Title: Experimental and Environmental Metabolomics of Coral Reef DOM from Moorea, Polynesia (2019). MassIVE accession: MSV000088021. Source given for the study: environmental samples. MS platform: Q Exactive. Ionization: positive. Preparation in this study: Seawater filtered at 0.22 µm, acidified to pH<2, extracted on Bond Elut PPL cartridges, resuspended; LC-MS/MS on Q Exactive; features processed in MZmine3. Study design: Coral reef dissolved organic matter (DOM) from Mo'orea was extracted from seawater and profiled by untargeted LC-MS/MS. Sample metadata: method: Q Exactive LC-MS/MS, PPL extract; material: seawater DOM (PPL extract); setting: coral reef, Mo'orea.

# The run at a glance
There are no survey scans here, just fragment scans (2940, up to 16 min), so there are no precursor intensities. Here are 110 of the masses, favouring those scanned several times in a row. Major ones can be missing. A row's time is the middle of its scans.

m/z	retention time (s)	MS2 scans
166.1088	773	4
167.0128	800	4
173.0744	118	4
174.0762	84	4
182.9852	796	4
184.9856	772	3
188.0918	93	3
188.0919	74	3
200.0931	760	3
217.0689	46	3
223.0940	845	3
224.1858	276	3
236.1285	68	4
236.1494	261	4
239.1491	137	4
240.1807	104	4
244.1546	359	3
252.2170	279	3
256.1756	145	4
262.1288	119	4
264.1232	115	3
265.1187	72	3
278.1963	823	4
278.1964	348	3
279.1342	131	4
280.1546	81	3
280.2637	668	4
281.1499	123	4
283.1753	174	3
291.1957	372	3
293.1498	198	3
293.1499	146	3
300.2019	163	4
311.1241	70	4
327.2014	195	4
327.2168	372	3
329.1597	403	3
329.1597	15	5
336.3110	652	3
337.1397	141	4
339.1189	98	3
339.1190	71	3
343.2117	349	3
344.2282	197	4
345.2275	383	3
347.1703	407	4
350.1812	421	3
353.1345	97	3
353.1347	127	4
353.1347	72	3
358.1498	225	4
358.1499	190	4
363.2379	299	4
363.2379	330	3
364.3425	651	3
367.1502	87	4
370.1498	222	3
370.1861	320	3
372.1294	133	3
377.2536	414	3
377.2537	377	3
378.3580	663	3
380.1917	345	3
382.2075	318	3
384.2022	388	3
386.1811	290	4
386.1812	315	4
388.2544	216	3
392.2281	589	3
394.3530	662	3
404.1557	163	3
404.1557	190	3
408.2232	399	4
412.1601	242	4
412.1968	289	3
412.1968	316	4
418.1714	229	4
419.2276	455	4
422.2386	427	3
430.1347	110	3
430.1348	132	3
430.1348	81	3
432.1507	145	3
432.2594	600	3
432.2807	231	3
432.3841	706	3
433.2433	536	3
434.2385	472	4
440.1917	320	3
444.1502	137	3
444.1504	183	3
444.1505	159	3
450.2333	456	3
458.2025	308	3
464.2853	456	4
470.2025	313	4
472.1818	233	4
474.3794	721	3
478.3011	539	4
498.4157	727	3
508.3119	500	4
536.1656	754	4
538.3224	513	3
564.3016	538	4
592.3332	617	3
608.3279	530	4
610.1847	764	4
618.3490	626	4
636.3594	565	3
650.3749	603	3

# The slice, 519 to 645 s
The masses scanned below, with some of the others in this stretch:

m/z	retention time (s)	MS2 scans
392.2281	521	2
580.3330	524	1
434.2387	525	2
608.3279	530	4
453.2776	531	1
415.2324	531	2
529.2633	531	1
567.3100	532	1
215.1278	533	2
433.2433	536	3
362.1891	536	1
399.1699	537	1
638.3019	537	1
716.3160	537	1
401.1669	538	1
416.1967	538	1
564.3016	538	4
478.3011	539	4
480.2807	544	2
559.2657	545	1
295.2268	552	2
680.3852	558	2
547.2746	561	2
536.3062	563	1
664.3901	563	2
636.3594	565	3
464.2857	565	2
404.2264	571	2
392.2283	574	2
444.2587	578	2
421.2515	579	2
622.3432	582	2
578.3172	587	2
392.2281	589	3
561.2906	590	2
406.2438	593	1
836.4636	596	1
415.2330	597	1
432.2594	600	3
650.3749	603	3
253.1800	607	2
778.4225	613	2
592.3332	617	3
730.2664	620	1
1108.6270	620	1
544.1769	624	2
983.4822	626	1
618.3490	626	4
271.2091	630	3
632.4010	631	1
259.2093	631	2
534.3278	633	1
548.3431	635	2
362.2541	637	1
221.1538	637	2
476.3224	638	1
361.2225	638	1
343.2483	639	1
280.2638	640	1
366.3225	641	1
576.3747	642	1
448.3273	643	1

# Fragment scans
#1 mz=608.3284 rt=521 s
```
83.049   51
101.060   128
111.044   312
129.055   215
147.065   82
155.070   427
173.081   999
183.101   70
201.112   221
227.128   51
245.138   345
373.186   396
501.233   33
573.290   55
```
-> Ion C28H50NO13+, likely [M+NH4]+ of C28H46O13; structure open. (p = 0.98). Likely class: Carboxylic acids and derivatives.
Chance of each structure for C28H46O13 [M+NH4]+:
- O=C(O)CCCCC(=O)OCCCCOC(=O)CCCCC(=O)OCCCCOC(=O)CCCCC(=O)OCCO (in silico) (0.19)
- something else (0.81)
Annotated peaks:
- 83.049: C5H7O+
- 101.060: C5H9O2+
- 111.044: C6H7O2+
- 155.070: C8H11O3+
- 173.081: C8H13O4+
- 183.101: C10H15O3+
- 201.112: C10H17O4+
- 227.128: C12H19O4+
- 245.138: C12H21O5+
- 373.186: C18H29O8+
- 573.290: C28H45O12+ (loss of H2O + NH3)

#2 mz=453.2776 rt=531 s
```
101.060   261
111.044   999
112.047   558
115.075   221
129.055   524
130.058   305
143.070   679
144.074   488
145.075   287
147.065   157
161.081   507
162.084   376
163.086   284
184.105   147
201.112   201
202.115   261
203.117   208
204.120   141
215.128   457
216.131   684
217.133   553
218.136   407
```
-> Low-mass fragments fit 161.081 C7H13O4+, 143.070 C7H11O3+, 115.075 C6H11O2+, 111.044 C6H7O2+, 101.060 C5H9O2+.

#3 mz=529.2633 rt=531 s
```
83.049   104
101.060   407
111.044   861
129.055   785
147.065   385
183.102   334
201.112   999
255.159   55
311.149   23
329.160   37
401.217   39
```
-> Best ion formula, uncertain: C26H41O11+. This ion alone may not settle the call. (p = 0.64).
Annotated peaks:
- 83.049: C5H7O+
- 101.060: C5H9O2+
- 111.044: C6H7O2+
- 183.102: C10H15O3+
- 201.112: C10H17O4+
- 255.159: C14H23O4+

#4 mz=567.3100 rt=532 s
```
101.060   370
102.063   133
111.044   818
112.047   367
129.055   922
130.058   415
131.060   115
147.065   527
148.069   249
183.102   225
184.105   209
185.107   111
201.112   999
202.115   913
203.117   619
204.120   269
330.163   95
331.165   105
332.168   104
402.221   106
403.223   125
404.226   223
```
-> Low-mass fragments fit 111.044 C6H7O2+, 101.060 C5H9O2+.

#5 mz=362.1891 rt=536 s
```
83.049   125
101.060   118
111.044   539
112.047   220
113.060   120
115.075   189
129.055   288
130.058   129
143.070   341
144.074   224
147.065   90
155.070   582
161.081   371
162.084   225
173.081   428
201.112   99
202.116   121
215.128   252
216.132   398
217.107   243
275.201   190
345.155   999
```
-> Ion C17H29O8+, likely [M+H]+ of C17H28O8; structure open. What was isolated is the M+1 isotope of that ion. (p = 0.73)

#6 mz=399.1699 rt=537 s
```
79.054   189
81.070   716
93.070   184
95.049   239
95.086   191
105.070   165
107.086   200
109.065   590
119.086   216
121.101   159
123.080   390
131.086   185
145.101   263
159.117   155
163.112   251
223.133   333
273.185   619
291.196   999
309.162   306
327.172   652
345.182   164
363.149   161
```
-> Neutral losses: 2 H2O to 363.149. Low-mass fragments fit 163.112 C11H15O+, 159.117 C12H15+, 145.101 C11H13+, 131.086 C10H11+, 123.080 C8H11O+, 121.101 C9H13+, 119.086 C9H11+, 109.065 C7H9O+, 107.086 C8H11+, 105.070 C8H9+, 95.086 C7H11+, 95.049 C6H7O+, 93.070 C7H9+, 81.070 C6H9+, 79.054 C6H7+.

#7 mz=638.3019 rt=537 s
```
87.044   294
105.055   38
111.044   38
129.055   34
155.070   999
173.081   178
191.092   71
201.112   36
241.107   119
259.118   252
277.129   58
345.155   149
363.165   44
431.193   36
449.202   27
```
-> Likely CC(O)CC(=O)OC(C)CC(=O)OC(C)CC(=O)OC(C)CC(=O)OC(C)CC(=O)OC(C)CC(=O)OC(C)CC(=O)O (C28H44O15, [M+NH4]+). (p = 0.75). Likely class: Carboxylic acids and derivatives.
Chance of each structure for C28H44O15 [M+NH4]+:
- CC(O)CC(=O)OC(C)CC(=O)OC(C)CC(=O)OC(C)CC(=O)OC(C)CC(=O)OC(C)CC(=O)OC(C)CC(=O)O (0.75)
- something else (0.25)
Annotated peaks:
- 87.044: C4H7O2+
- 155.070: C8H11O3+
- 173.081: C8H13O4+
- 191.092: C8H15O5+
- 241.107: C12H17O5+
- 259.118: C12H19O6+
- 277.129: C12H21O7+
- 345.155: C16H25O8+
- 363.165: C16H27O9+

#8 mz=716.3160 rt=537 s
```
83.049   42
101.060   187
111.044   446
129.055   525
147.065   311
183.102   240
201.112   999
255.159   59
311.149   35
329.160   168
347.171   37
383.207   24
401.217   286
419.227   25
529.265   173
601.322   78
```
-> Ion C30H54NO16S+, likely [M+NH4]+ of C30H50O16S; structure open. (p = 0.88).
Chance of each structure for C30H50O16S [M+NH4]+:
- O=C(O)CCCCC(=O)OCCCCOC(=O)CCCCC(=O)OCCCCOC(=O)CCCCC(=O)OCCCCOS(=O)(=O)O (in silico) (0.11)
- something else (0.89)
Annotated peaks:
- 83.049: C5H7O+
- 101.060: C5H9O2+
- 111.044: C6H7O2+
- 183.102: C10H15O3+
- 201.112: C10H17O4+
- 255.159: C14H23O4+
- 329.160: C16H25O7+
- 401.217: C20H33O8+
- 529.265: C26H41O11+

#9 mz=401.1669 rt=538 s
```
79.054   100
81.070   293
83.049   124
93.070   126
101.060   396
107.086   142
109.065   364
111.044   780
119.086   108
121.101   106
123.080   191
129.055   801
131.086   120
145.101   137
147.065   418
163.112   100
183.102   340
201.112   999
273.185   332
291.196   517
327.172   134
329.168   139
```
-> Low-mass fragments fit 163.112 C11H15O+, 145.101 C11H13+, 131.086 C10H11+, 123.080 C8H11O+, 121.101 C9H13+, 119.086 C9H11+, 111.044 C6H7O2+, 109.065 C7H9O+, 107.086 C8H11+, 101.060 C5H9O2+, 93.070 C7H9+, 83.049 C5H7O+, 81.070 C6H9+, 79.054 C6H7+. Candidate ion formulas, none certain: C16H25N4O8+, score 0.13.

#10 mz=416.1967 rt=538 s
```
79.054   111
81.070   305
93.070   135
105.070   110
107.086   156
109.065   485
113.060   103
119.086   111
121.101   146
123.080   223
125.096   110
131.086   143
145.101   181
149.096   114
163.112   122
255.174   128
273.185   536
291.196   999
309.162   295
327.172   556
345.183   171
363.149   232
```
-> Low-mass fragments fit 163.112 C11H15O+, 149.096 C10H13O+, 145.101 C11H13+, 131.086 C10H11+, 125.096 C8H13O+, 123.080 C8H11O+, 121.101 C9H13+, 119.086 C9H11+, 113.060 C6H9O2+, 109.065 C7H9O+, 107.086 C8H11+, 105.070 C8H9+, 93.070 C7H9+, 81.070 C6H9+, 79.054 C6H7+.

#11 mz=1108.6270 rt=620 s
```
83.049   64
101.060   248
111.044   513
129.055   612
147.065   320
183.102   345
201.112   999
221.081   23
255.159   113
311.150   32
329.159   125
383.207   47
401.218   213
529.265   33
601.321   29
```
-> Best ion formula, uncertain: C54H94NO22+. (p = 0.63).
Annotated peaks:
- 83.049: C5H7O+
- 101.060: C5H9O2+
- 111.044: C6H7O2+
- 183.102: C10H15O3+
- 201.112: C10H17O4+
- 255.159: C14H23O4+
- 329.159: C16H25O7+
- 383.207: C20H31O7+
- 401.218: C20H33O8+

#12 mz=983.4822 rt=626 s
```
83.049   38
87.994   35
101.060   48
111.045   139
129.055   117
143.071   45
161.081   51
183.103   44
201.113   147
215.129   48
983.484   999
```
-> Best ion formula, uncertain: C47H76NaO20+. This ion alone may not settle the call. (p = 0.74).
Annotated peaks:
- 83.049: C5H7O+
- 101.060: C5H9O2+
- 111.045: C6H7O2+
- 143.071: C7H11O3+
- 161.081: C7H13O4+
- 215.129: C11H19O4+
- 983.484: precursor

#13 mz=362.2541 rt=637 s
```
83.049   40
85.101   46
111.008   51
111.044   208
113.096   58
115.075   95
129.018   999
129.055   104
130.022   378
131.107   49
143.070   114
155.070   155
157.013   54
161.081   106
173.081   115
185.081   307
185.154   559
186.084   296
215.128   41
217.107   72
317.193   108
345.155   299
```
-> Ion C18H36NO6+, likely [M+NH4]+ of C18H32O6; structure open. (p = 0.92). Likely class: Fatty Acyls. A better scan would help confirm this.
Annotated peaks:
- 83.049: C5H7O+
- 85.101: C6H13+
- 111.008: C5H3O3+
- 111.044: C6H7O2+
- 113.096: C7H13O+
- 115.075: C6H11O2+
- 129.018: C5H5O4+
- 131.107: C7H15O2+
- 143.070: C7H11O3+
- 155.070: C8H11O3+
- 157.013: C6H5O5+
- 161.081: C7H13O4+
- 173.081: C8H13O4+
- 185.081: C9H13O4+
- 185.154: C11H21O2+
- 215.128: C11H19O4+
- 217.107: C10H17O5+

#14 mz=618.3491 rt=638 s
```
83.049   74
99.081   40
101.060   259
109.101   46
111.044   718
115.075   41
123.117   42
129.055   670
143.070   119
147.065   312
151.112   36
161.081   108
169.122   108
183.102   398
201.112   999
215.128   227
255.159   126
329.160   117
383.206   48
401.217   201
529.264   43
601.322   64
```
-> Likely (AA-BD)3 cyclic, O=C1CCCCC(=O)OCCCCOC(=O)CCCCC(=O)OCCCCOC(=O)CCCCC(=O)OCCCCO1 (C30H48O12, [M+NH4]+). (p = 0.79). Likely class: Carboxylic acids and derivatives.
Chance of each structure for C30H48O12 [M+NH4]+:
- (AA-BD)3 cyclic, O=C1CCCCC(=O)OCCCCOC(=O)CCCCC(=O)OCCCCOC(=O)CCCCC(=O)OCCCCO1 (0.79)
- something else (0.21)
Annotated peaks:
- 83.049: C5H7O+
- 101.060: C5H9O2+
- 109.101: C8H13+
- 111.044: C6H7O2+
- 115.075: C6H11O2+
- 123.117: C9H15+
- 143.070: C7H11O3+
- 161.081: C7H13O4+
- 169.122: C10H17O2+
- 183.102: C10H15O3+
- 201.112: C10H17O4+
- 215.128: C11H19O4+
- 255.159: C14H23O4+
- 329.160: C16H25O7+
- 383.206: C20H31O7+
- 401.217: C20H33O8+
- 529.264: C26H41O11+ (loss of C4H11NO)
- 601.322: C30H49O12+ (loss of NH3)

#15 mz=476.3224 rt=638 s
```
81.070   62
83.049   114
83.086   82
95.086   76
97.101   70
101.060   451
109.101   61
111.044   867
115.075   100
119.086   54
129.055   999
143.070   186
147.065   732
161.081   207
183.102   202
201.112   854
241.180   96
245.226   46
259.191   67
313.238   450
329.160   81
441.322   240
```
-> [M+NH4]+ of C24H42O8; a weak lead is 9-[6-(8-carboxyoctoxy)-6-oxohexanoyl]oxynonanoic acid, O=C(O)CCCCCCCCOC(=O)CCCCC(=O)OCCCCCCCCC(=O)O or something close to it. (p = 0.52).
Annotated peaks:
- 81.070: C6H9+
- 83.049: C5H7O+
- 83.086: C6H11+
- 95.086: C7H11+
- 97.101: C7H13+
- 101.060: C5H9O2+
- 109.101: C8H13+
- 111.044: C6H7O2+
- 115.075: C6H11O2+
- 119.086: C9H11+
- 143.070: C7H11O3+
- 161.081: C7H13O4+
- 183.102: C10H15O3+
- 201.112: C10H17O4+
- 241.180: C14H25O3+
- 245.226: C18H29+
- 259.191: C14H27O4+
- 313.238: C18H33O4+

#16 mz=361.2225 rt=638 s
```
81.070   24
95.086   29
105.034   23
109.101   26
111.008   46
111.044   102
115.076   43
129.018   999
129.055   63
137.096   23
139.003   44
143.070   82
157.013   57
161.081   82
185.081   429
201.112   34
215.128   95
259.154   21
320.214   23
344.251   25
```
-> Likely Tributyl citrate, CCCCOC(=O)CC(O)(CC(=O)OCCCC)C(=O)OCCCC (C18H32O7, [M+H]+). (p = 0.73). Likely class: Carboxylic acids and derivatives.
Chance of each structure for C18H32O7 [M+H]+:
- Tributyl citrate, CCCCOC(=O)CC(O)(CC(=O)OCCCC)C(=O)OCCCC (0.73)
- tris(2-methylpropyl) 2-hydroxypropane-1,2,3-tricarboxylate, CC(C)COC(=O)CC(O)(CC(=O)OCC(C)C)C(=O)OCC(C)C (0.06)
- dibutyl 2-(1-butylperoxyethenyl)-2-hydroxybutanedioate, C=C(OOCCCC)C(O)(CC(=O)OCCCC)C(=O)OCCCC (0.05)
- something else (0.16)
Annotated peaks:
- 111.008: C5H3O3+
- 111.044: C6H7O2+
- 115.076: C6H11O2+ (*CC(=O)OCCCC)
- 129.018: C5H5O4+
- 143.070: C7H11O3+
- 157.013: C6H5O5+
- 161.081: C7H13O4+
- 185.081: C9H13O4+
- 215.128: C11H19O4+

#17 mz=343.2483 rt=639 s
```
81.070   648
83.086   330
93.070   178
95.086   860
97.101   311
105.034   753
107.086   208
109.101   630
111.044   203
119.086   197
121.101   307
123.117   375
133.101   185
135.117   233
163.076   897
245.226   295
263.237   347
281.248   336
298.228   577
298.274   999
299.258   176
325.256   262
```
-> Best ion formula, uncertain: C19H35O5+. (p = 0.56).
Annotated peaks:
- 81.070: C6H9+
- 83.086: C6H11+
- 93.070: C7H9+
- 95.086: C7H11+
- 97.101: C7H13+
- 105.034: C7H5O+
- 107.086: C8H11+
- 109.101: C8H13+
- 111.044: C6H7O2+
- 119.086: C9H11+
- 121.101: C9H13+
- 123.117: C9H15+
- 133.101: C10H13+
- 135.117: C10H15+
- 163.076: C10H11O2+
- 245.226: C18H29+
- 263.237: C18H31O+ (loss of CH4O4)
- 281.248: C18H33O2+ (loss of CH2O3)
- 299.258: C18H35O3+ (loss of CO2)

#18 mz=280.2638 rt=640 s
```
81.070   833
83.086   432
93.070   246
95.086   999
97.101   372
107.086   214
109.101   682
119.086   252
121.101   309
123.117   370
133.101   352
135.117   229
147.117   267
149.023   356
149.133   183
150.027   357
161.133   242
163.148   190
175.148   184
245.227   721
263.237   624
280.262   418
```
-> The ion is C18H34NO+. (p = 0.99).
Annotated peaks:
- 81.070: C6H9+
- 83.086: C6H11+
- 93.070: C7H9+
- 95.086: C7H11+
- 97.101: C7H13+
- 107.086: C8H11+
- 109.101: C8H13+
- 119.086: C9H11+
- 121.101: C9H13+
- 123.117: C9H15+
- 133.101: C10H13+
- 135.117: C10H15+
- 147.117: C11H15+
- 149.133: C11H17+
- 163.148: C12H19+
- 245.227: C18H29+ (loss of H2O + NH3)
- 263.237: C18H31O+ (loss of NH3)
- 280.262: precursor

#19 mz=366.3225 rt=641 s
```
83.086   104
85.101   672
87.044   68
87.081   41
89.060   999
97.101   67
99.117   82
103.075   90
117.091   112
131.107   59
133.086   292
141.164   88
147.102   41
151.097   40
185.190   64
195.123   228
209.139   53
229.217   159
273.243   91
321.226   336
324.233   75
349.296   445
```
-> Neutral losses: NH3 to 349.296. Low-mass fragments fit 141.164 C10H21+, 133.086 C6H13O3+, 131.107 C7H15O2+, 117.091 C6H13O2+, 103.075 C5H11O2+, 99.117 C7H15+, 97.101 C7H13+, 89.060 C4H9O2+, 87.044 C4H7O2+, 85.101 C6H13+, 83.086 C6H11+. Possible markers: 133.086 (polyethylene glycol unit), 89.060 (polyethylene glycol unit).

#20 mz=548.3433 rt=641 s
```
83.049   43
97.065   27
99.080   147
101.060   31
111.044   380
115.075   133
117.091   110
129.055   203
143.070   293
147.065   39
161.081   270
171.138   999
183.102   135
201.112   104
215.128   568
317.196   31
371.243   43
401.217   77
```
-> Ion C27H50NO10+, likely [M+NH4]+ of C27H46O10; structure open. (p = 0.99).
Annotated peaks:
- 83.049: C5H7O+
- 99.080: C6H11O+
- 111.044: C6H7O2+
- 115.075: C6H11O2+
- 117.091: C6H13O2+
- 143.070: C7H11O3+
- 161.081: C7H13O4+
- 171.138: C10H19O2+
- 183.102: C10H15O3+
- 201.112: C10H17O4+
- 215.128: C11H19O4+
- 371.243: C20H35O6+
- 401.217: C20H33O8+

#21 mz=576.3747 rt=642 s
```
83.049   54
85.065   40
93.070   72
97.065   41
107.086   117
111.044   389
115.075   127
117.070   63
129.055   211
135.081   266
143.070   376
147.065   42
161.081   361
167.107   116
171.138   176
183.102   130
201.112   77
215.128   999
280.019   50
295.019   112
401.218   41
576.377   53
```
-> Ion C29H54NO10+, likely [M+NH4]+ of C29H50O10; structure open. (p = 0.98).
Annotated peaks:
- 83.049: C5H7O+
- 85.065: C5H9O+
- 93.070: C7H9+
- 97.065: C6H9O+
- 107.086: C8H11+
- 111.044: C6H7O2+
- 115.075: C6H11O2+
- 117.070: C9H9+
- 135.081: C9H11O+
- 143.070: C7H11O3+
- 161.081: C7H13O4+
- 167.107: C10H15O2+
- 171.138: C10H19O2+
- 183.102: C10H15O3+
- 201.112: C10H17O4+
- 215.128: C11H19O4+
- 401.218: C20H33O8+
- 576.377: precursor

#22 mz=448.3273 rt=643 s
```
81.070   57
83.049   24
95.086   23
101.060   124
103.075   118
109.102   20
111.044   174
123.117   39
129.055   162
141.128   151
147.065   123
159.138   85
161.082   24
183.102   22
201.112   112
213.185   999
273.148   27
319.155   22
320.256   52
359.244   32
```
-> Ion C23H46NO7+, likely [M+NH4]+ of C23H42O7; structure open. (p = 0.99).
Annotated peaks:
- 81.070: C6H9+
- 101.060: C5H9O2+
- 103.075: C5H11O2+
- 111.044: C6H7O2+
- 141.128: C9H17O+
- 159.138: C9H19O2+
- 201.112: C10H17O4+
- 213.185: C13H25O2+

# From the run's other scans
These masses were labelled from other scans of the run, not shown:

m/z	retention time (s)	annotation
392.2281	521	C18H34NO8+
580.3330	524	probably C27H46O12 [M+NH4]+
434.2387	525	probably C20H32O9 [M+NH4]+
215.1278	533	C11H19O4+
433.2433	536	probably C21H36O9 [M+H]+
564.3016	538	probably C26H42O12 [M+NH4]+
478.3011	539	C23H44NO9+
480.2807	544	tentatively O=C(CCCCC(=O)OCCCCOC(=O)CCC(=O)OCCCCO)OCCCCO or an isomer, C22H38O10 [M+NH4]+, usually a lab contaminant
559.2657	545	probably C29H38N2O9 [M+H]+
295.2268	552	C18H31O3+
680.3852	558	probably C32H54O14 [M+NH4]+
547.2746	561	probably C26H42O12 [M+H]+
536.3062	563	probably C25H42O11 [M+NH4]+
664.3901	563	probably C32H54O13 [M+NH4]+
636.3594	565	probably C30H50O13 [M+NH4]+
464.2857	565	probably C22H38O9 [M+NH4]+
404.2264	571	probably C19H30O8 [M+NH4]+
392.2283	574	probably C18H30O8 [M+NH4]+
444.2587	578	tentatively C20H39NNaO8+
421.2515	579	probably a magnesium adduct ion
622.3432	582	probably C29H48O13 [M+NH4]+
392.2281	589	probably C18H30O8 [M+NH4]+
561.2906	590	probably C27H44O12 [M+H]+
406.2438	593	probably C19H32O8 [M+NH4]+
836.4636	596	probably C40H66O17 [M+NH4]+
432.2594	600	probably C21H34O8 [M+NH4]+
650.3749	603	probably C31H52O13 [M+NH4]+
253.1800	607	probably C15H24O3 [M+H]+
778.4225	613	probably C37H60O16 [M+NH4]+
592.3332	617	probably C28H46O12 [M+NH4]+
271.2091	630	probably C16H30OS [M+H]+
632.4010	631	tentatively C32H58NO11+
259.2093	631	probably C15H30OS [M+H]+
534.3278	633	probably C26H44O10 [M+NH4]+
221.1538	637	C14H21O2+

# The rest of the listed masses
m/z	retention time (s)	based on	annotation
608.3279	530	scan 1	probably C28H46O13 [M+NH4]+
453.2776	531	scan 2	not assigned
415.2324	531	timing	probably [M+H-H2O]+ of the molecule that gives 433.2433 (C21H36O9)
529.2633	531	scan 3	tentatively C26H41O11+
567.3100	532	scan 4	not assigned
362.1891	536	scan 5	perhaps an isotope peak of C17H29O8+
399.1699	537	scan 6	not assigned
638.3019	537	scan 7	likely CC(O)CC(=O)OC(C)CC(=O)OC(C)CC(=O)OC(C)CC(=O)OC(C)CC(=O)OC(C)CC(=O)OC(C)CC(=O)O, C28H44O15 [M+NH4]+, usually a lab contaminant
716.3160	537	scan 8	probably C30H50O16S [M+NH4]+
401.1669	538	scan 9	not assigned
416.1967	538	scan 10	not assigned
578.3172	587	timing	probably [M+NH4]+ of the molecule that gives 561.2906 (C27H44O12)
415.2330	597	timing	probably [M+H]+ of the molecule that gives 432.2594 (C21H34O8)
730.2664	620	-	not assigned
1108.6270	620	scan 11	tentatively C54H94NO22+
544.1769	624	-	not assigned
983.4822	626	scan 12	tentatively C47H76NaO20+
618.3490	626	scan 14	likely (AA-BD)3 cyclic, C30H48O12 [M+NH4]+, usually a lab contaminant
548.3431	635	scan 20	probably C27H46O10 [M+NH4]+
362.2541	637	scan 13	probably C18H32O6 [M+NH4]+
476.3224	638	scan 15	tentatively 9-[6-(8-carboxyoctoxy)-6-oxohexanoyl]oxynonanoic acid or an isomer, C24H42O8 [M+NH4]+, usually a lab contaminant
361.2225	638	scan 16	likely Tributyl citrate, C18H32O7 [M+H]+, usually a lab contaminant
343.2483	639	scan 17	tentatively C19H35O5+
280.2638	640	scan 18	C18H34NO+
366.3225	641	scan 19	not assigned
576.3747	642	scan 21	probably C29H50O10 [M+NH4]+
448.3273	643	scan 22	probably C23H42O7 [M+NH4]+

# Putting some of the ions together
- At 536 s, 2 masses probably come from one molecule, C21H36O9: 433.2433 [M+H]+ and 415.2324 [M+H-H2O]+.
- At 590 s, 2 masses probably come from one molecule, C27H44O12: 561.2906 [M+H]+ and 578.3172 [M+NH4]+.
- At 600 s, 2 masses probably come from one molecule, C21H34O8: 432.2594 [M+NH4]+ and 415.2330 [M+H]+.